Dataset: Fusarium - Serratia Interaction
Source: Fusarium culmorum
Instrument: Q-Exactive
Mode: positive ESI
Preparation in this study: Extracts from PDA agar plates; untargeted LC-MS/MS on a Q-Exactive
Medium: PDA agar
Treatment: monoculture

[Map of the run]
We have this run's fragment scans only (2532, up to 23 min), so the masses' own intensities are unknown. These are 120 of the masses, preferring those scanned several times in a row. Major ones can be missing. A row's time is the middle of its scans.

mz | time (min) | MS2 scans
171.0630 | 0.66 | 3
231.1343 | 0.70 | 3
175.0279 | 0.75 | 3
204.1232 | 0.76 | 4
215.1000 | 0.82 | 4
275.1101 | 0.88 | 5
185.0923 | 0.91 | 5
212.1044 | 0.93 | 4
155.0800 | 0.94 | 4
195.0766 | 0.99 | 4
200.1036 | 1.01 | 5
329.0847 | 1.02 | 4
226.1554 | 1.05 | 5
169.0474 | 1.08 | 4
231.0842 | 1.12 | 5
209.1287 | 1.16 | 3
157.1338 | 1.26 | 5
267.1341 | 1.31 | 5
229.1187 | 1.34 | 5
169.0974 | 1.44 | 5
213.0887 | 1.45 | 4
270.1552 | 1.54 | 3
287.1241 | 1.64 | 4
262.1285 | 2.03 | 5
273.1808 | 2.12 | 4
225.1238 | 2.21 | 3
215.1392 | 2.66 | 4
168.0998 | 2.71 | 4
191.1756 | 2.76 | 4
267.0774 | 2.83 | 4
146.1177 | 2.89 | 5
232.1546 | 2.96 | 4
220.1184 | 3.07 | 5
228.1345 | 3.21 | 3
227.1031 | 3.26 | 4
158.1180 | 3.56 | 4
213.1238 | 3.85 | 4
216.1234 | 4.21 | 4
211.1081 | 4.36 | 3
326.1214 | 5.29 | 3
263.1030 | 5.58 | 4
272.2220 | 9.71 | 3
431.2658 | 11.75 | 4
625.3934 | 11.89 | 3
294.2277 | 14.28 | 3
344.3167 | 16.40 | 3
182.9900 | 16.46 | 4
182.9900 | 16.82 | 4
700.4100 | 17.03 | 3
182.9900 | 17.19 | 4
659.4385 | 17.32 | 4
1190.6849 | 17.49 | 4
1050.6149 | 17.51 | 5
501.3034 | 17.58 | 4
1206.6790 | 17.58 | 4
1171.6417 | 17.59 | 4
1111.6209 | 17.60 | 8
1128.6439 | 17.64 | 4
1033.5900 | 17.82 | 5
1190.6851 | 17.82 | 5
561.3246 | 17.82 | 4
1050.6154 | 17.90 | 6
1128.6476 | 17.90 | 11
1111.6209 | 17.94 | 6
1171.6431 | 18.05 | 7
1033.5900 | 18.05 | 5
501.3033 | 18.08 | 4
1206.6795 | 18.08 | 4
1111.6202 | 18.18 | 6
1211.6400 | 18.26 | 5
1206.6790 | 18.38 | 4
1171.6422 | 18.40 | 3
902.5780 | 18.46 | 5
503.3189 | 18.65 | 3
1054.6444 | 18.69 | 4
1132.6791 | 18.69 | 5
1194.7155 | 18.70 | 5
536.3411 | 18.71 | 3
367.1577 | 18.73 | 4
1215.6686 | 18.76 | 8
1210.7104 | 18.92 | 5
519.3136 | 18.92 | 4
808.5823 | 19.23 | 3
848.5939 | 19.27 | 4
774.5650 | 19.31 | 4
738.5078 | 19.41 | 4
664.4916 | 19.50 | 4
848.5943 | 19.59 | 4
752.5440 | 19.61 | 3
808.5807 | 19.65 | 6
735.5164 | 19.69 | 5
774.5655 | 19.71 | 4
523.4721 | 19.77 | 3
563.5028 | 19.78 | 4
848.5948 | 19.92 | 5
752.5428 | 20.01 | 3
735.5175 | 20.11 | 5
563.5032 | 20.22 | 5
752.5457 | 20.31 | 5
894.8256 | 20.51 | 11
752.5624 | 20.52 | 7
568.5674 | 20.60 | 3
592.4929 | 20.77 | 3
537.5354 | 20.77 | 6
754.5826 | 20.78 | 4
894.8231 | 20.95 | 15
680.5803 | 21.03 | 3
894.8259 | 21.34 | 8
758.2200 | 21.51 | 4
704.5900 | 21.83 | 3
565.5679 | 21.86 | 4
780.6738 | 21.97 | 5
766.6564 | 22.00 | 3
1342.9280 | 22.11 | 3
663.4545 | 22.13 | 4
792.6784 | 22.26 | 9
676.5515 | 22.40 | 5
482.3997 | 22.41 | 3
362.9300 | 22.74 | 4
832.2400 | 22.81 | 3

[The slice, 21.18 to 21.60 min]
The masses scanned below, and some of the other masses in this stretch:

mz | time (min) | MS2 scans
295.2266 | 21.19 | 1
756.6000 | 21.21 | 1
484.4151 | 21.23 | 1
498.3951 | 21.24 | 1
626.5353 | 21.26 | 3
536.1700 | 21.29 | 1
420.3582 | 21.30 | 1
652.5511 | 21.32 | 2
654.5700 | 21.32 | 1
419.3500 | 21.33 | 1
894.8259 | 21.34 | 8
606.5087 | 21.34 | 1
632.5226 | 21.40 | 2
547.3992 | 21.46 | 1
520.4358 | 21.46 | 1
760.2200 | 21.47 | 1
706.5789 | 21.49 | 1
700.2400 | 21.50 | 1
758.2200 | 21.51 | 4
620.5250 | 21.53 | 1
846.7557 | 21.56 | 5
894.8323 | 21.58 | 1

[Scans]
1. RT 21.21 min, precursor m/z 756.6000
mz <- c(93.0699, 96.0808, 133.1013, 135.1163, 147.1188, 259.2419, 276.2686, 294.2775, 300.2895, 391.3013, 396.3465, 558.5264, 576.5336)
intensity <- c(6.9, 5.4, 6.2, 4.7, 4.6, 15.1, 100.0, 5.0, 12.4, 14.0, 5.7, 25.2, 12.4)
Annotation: Likely formula C43H81NO9 ([M+H]+, ion C43H82NO9+). Confidence 0.97.
Peaks: 576.5336: C37H70NO3+; 558.5264: C37H68NO2+; 396.3465: C24H46NO3+; 391.3013: C28H39O+; 300.2895: C18H38NO2+; 276.2686: C19H34N+; 259.2419: C19H31+; 135.1163: C10H15+; 133.1013: C10H13+; 96.0808: C6H10N+; 93.0699: C7H9+

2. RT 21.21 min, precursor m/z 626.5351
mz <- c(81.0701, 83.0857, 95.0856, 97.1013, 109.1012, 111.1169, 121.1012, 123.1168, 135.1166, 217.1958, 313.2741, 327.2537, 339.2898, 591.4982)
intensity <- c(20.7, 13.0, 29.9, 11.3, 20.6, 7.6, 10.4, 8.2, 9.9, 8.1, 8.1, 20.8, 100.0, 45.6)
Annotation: Ion formula probably C37H72NO6+.
Peaks: 591.4982: C37H67O5+ (loss of H2O + NH3); 339.2898: C21H39O3+; 327.2537: C19H35O4+; 313.2741: C19H37O3+; 217.1958: C16H25+; 135.1166: C10H15+; 123.1168: C9H15+; 121.1012: C9H13+; 111.1169: C8H15+; 109.1012: C8H13+; 97.1013: C7H13+; 95.0856: C7H11+; 83.0857: C6H11+; 81.0701: C6H9+

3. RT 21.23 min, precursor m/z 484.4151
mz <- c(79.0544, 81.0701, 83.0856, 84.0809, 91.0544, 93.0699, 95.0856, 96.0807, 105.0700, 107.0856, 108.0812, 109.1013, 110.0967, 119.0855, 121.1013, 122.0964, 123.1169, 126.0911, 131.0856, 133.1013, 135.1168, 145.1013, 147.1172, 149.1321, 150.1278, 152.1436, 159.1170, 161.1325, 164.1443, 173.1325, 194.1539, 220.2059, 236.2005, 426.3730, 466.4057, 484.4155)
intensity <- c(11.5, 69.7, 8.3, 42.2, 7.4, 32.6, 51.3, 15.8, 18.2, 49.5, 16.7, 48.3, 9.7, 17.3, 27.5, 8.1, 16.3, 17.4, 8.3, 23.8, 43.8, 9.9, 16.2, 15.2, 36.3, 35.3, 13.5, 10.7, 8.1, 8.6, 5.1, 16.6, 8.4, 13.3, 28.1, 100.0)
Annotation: The ion is C32H54NO2+. Confidence 1.00. Class: Prenol lipids.
Peaks: 484.4155: C32H54NO2+ (precursor); 466.4057: C32H52NO+ (loss of H2O); 426.3730: C29H48NO+ (loss of C3H6O); 236.2005: C15H26NO+; 220.2059: C15H26N+; 194.1539: C12H20NO+; 173.1325: C13H17+; 164.1443: C11H18N+; 161.1325: C12H17+; 159.1170: C12H15+; 152.1436: C10H18N+; 150.1278: C10H16N+; 149.1321: C11H17+; 147.1172: C11H15+; 145.1013: C11H13+; 135.1168: C10H15+; 133.1013: C10H13+; 131.0856: C10H11+; 126.0911: C7H12NO+; 123.1169: C9H15+; 122.0964: C8H12N+; 121.1013: C9H13+; 119.0855: C9H11+; 110.0967: C7H12N+; 109.1013: C8H13+; 108.0812: C7H10N+; 107.0856: C8H11+; 105.0700: C8H9+; 96.0807: C6H10N+; 95.0856: C7H11+; 93.0699: C7H9+; 91.0544: C7H7+; 84.0809: C5H10N+; 83.0856: C6H11+; 81.0701: C6H9+; 79.0544: C6H7+

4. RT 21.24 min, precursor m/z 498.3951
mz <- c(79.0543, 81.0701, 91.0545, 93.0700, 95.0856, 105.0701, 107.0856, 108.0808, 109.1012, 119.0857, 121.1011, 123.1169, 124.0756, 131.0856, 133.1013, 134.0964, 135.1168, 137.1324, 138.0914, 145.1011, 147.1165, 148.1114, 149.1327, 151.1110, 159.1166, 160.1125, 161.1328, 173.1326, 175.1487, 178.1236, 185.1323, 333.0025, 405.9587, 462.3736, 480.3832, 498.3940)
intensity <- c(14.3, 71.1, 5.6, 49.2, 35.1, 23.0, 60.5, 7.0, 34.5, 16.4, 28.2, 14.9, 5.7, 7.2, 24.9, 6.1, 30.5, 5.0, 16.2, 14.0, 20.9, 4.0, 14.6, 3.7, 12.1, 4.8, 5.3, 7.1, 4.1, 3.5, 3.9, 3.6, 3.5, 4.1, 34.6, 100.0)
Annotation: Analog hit: Protopanaxatriol | CC(C)=CCCC(C)(O)C1CCC2(C)C1C(O)CC1C3(C)CCC(O)C(C)(C)C3C(O)CC12C | [M+H-2H2O]+ | delta +57.0215 | +C2H3NO. That gives C32H52NO3+. The formula is firmer than the structure.
Peaks: 498.3940: C32H52NO3+ (precursor); 480.3832: C32H50NO2+ (loss of H2O); 462.3736: C32H48NO+ (loss of 2 H2O); 185.1323: C14H17+; 178.1236: C11H16NO+; 175.1487: C13H19+; 173.1326: C13H17+; 161.1328: C12H17+; 159.1166: C12H15+; 151.1110: C10H15O+; 149.1327: C11H17+; 147.1165: C11H15+; 145.1011: C11H13+; 138.0914: C8H12NO+; 137.1324: C10H17+; 135.1168: C10H15+; 133.1013: C10H13+; 131.0856: C10H11+; 124.0756: C7H10NO+; 123.1169: C9H15+; 121.1011: C9H13+; 119.0857: C9H11+; 109.1012: C8H13+; 107.0856: C8H11+; 105.0701: C8H9+; 95.0856: C7H11+; 93.0700: C7H9+; 91.0545: C7H7+; 81.0701: C6H9+; 79.0543: C6H7+

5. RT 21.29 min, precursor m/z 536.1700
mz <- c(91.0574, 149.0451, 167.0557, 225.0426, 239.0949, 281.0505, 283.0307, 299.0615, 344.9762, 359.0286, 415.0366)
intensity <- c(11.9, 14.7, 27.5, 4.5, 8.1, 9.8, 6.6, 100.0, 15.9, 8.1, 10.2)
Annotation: Reads as siloxane background ion. Confidence 0.95.

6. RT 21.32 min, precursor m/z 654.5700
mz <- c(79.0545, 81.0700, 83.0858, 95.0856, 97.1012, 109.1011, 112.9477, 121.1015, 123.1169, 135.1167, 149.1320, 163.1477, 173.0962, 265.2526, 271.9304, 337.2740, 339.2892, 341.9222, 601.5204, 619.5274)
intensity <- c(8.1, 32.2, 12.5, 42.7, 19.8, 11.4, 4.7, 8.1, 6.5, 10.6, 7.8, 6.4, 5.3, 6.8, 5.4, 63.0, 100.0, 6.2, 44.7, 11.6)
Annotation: Likely formula C39H72O6 ([M+NH4]+, ion C39H76NO6+). Confidence 0.94.
Peaks: 601.5204: C39H69O4+ (loss of 2 H2O + NH3); 339.2892: C21H39O3+; 337.2740: C21H37O3+; 265.2526: C18H33O+; 173.0962: C12H13O+; 163.1477: C12H19+; 149.1320: C11H17+; 135.1167: C10H15+; 123.1169: C9H15+; 121.1015: C9H13+; 109.1011: C8H13+; 97.1012: C7H13+; 95.0856: C7H11+; 83.0858: C6H11+; 81.0700: C6H9+; 79.0545: C6H7+

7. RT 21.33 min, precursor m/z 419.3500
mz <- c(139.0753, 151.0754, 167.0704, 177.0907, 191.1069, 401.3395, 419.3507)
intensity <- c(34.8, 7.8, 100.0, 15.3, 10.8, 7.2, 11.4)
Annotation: Likely formula C27H46O3 ([M+H]+, ion C27H47O3+). Confidence 0.70.
Peaks: 419.3507: C27H47O3+ (precursor); 191.1069: C12H15O2+; 177.0907: C11H13O2+; 167.0704: C9H11O3+; 151.0754: C9H11O2+; 139.0753: C8H11O2+
Candidates for C27H46O3 [M+H]+, with the chance of each: 0.12 CCCCCCCCCCCCCCCCCCCC1=C(C)C(=O)C=C(OC)C1=O (in silico); 0.88 other

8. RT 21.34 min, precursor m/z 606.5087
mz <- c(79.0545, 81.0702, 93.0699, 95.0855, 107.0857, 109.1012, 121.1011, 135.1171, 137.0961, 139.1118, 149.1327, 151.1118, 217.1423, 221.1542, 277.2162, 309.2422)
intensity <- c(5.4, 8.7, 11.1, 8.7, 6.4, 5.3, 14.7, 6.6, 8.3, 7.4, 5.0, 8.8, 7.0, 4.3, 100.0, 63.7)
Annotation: Likely formula C37H64O5 ([M+NH4]+, ion C37H68NO5+). Confidence 0.80. Class: Glycerolipids.
Peaks: 309.2422: C19H33O3+; 277.2162: C18H29O2+; 221.1542: C14H21O2+; 151.1118: C10H15O+; 149.1327: C11H17+; 139.1118: C9H15O+; 137.0961: C9H13O+; 135.1171: C10H15+; 121.1011: C9H13+; 109.1012: C8H13+; 107.0857: C8H11+; 95.0855: C7H11+; 93.0699: C7H9+; 81.0702: C6H9+; 79.0545: C6H7+

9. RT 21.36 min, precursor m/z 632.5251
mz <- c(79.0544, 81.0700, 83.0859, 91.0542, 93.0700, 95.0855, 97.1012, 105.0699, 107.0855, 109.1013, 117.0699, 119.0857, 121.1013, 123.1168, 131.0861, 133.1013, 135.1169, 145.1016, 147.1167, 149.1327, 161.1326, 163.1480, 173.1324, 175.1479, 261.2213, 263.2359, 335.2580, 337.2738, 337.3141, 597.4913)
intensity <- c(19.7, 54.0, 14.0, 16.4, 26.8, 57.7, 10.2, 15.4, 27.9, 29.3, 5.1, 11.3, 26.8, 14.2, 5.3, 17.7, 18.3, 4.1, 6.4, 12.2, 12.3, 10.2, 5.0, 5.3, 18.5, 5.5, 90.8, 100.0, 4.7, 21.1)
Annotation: [M+NH4]+ of DG 18:2_18:3, C39H66O5 (rule-based lipid annotation). Chain lengths come from the fragments; sn-positions and double-bond positions are open.
Peaks: 337.2738: C21H37O3+; 335.2580: C21H35O3+; 261.2213: C18H29O+; 175.1479: C13H19+; 173.1324: C13H17+; 163.1480: C12H19+; 161.1326: C12H17+; 149.1327: C11H17+; 147.1167: C11H15+; 145.1016: C11H13+; 135.1169: C10H15+; 133.1013: C10H13+; 131.0861: C10H11+; 123.1168: C9H15+; 121.1013: C9H13+; 119.0857: C9H11+; 117.0699: C9H9+; 109.1013: C8H13+; 107.0855: C8H11+; 105.0699: C8H9+; 97.1012: C7H13+; 95.0855: C7H11+; 93.0700: C7H9+; 91.0542: C7H7+; 83.0859: C6H11+; 81.0700: C6H9+; 79.0544: C6H7+

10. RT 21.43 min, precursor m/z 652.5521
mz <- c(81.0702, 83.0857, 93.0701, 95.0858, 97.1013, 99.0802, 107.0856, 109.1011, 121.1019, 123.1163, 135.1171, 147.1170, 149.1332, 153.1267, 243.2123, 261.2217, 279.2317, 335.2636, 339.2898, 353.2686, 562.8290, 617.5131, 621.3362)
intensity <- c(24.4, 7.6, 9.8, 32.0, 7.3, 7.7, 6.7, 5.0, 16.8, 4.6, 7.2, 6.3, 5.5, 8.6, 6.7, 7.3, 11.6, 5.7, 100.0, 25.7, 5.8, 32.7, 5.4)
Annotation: Ion formula probably C39H74NO6+.
Peaks: 617.5131: C39H69O5+ (loss of H2O + NH3); 353.2686: C21H37O4+; 339.2898: C21H39O3+; 279.2317: C18H31O2+; 261.2217: C18H29O+; 153.1267: C10H17O+; 149.1332: C11H17+; 147.1170: C11H15+; 135.1171: C10H15+; 123.1163: C9H15+; 121.1019: C9H13+; 109.1011: C8H13+; 107.0856: C8H11+; 99.0802: C6H11O+; 97.1013: C7H13+; 95.0858: C7H11+; 93.0701: C7H9+; 83.0857: C6H11+; 81.0702: C6H9+

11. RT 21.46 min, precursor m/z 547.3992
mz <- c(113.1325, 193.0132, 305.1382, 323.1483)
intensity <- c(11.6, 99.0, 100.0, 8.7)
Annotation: The ion is C33H55O6+. Confidence 1.00.
Peaks: 323.1483: C17H23O6+; 305.1382: C17H21O5+; 193.0132: C9H5O5+; 113.1325: C8H17+

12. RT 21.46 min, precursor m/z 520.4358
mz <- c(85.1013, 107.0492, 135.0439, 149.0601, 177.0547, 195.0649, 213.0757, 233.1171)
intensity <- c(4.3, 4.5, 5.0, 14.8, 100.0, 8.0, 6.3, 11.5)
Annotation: Likely formula C32H54O4 ([M+NH4]+, ion C32H58NO4+). Confidence 0.93.
Peaks: 233.1171: C14H17O3+; 195.0649: C10H11O4+; 177.0547: C10H9O3+; 149.0601: C9H9O2+; 135.0439: C8H7O2+; 107.0492: C7H7O+; 85.1013: C6H13+

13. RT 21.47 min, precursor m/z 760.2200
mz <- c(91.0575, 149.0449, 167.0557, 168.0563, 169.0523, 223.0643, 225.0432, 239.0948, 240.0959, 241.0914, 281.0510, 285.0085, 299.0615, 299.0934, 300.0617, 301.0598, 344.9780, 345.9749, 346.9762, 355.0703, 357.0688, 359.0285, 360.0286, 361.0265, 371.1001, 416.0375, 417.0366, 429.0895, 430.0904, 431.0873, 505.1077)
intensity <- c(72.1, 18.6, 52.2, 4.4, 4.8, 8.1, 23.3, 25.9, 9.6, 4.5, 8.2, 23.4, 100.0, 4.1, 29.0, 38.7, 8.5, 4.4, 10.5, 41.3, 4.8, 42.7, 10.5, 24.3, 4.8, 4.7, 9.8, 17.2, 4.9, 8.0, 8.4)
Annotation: Reads as siloxane background ion. Confidence 0.95.

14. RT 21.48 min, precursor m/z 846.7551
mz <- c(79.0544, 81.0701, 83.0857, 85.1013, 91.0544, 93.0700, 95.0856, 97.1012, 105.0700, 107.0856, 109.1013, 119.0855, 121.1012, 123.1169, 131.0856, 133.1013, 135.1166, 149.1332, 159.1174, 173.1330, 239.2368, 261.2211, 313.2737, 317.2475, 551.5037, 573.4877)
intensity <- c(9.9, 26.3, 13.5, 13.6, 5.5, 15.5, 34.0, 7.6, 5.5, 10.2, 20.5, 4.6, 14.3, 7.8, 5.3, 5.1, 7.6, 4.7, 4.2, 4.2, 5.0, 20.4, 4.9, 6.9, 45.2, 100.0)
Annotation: Level 3: TG 50:3 | C53H96O6 | [M+NH4]+. Only the total of carbons and double bonds is known.
Peaks: 573.4877: C37H65O4+; 551.5037: C35H67O4+; 317.2475: C21H33O2+; 313.2737: C19H37O3+; 261.2211: C18H29O+; 239.2368: C16H31O+; 173.1330: C13H17+; 159.1174: C12H15+; 149.1332: C11H17+; 135.1166: C10H15+; 133.1013: C10H13+; 131.0856: C10H11+; 123.1169: C9H15+; 121.1012: C9H13+; 119.0855: C9H11+; 109.1013: C8H13+; 107.0856: C8H11+; 105.0700: C8H9+; 97.1012: C7H13+; 95.0856: C7H11+; 93.0700: C7H9+; 91.0544: C7H7+; 85.1013: C6H13+; 83.0857: C6H11+; 81.0701: C6H9+; 79.0544: C6H7+

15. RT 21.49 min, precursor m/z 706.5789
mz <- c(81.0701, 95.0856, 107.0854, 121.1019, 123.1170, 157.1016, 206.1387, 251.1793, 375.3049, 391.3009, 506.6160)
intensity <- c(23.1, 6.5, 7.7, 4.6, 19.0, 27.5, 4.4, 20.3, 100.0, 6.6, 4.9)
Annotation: Small ions: 157.1016 C12H13+, 123.1170 C9H15+, 107.0854 C8H11+, 95.0856 C7H11+, 81.0701 C6H9+. Tentative formulas, best first: C46H76NO4+ 0.33.

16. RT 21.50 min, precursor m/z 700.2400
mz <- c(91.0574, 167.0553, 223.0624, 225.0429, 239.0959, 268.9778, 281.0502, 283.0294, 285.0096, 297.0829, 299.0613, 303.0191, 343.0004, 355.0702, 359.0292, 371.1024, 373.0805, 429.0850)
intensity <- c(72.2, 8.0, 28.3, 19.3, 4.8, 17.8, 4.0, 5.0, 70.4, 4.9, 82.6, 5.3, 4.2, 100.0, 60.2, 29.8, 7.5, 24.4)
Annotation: Reads as siloxane background ion. Confidence 0.95.

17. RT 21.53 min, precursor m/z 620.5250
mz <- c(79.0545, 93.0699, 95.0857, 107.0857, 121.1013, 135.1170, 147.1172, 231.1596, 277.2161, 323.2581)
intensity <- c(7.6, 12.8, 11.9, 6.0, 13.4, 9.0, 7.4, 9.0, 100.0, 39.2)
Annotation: Formula only (level 4): C38H66O5, [M+NH4]+.
Peaks: 323.2581: C20H35O3+; 277.2161: C18H29O2+; 231.1596: C12H23O4+; 147.1172: C11H15+; 135.1170: C10H15+; 121.1013: C9H13+; 107.0857: C8H11+; 95.0857: C7H11+; 93.0699: C7H9+; 79.0545: C6H7+

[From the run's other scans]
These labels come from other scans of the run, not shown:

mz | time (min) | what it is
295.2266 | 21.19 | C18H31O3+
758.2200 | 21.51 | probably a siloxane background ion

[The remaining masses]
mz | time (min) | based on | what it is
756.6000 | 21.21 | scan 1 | probably C43H81NO9 [M+H]+
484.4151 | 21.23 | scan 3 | C32H54NO2+
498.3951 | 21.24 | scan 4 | C32H52NO3+
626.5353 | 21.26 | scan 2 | tentatively C37H72NO6+
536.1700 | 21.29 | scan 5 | probably a siloxane background ion
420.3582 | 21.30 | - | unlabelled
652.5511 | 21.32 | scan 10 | tentatively C39H74NO6+
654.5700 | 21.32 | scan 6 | probably C39H72O6 [M+NH4]+
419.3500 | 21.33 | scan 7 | probably C27H46O3 [M+H]+
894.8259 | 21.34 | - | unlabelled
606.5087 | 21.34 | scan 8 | probably C37H64O5 [M+NH4]+
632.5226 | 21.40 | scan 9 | DG 18:2_18:3, C39H66O5 [M+NH4]+
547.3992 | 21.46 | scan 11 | C33H55O6+
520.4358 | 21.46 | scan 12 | probably C32H54O4 [M+NH4]+
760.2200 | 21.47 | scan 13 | probably a siloxane background ion
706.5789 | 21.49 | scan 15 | unlabelled
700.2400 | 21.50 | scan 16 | probably a siloxane background ion
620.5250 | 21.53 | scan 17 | probably C38H66O5 [M+NH4]+
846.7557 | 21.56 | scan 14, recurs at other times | TG 50:3, C53H96O6 [M+NH4]+ (perhaps background, or a peak's tail)
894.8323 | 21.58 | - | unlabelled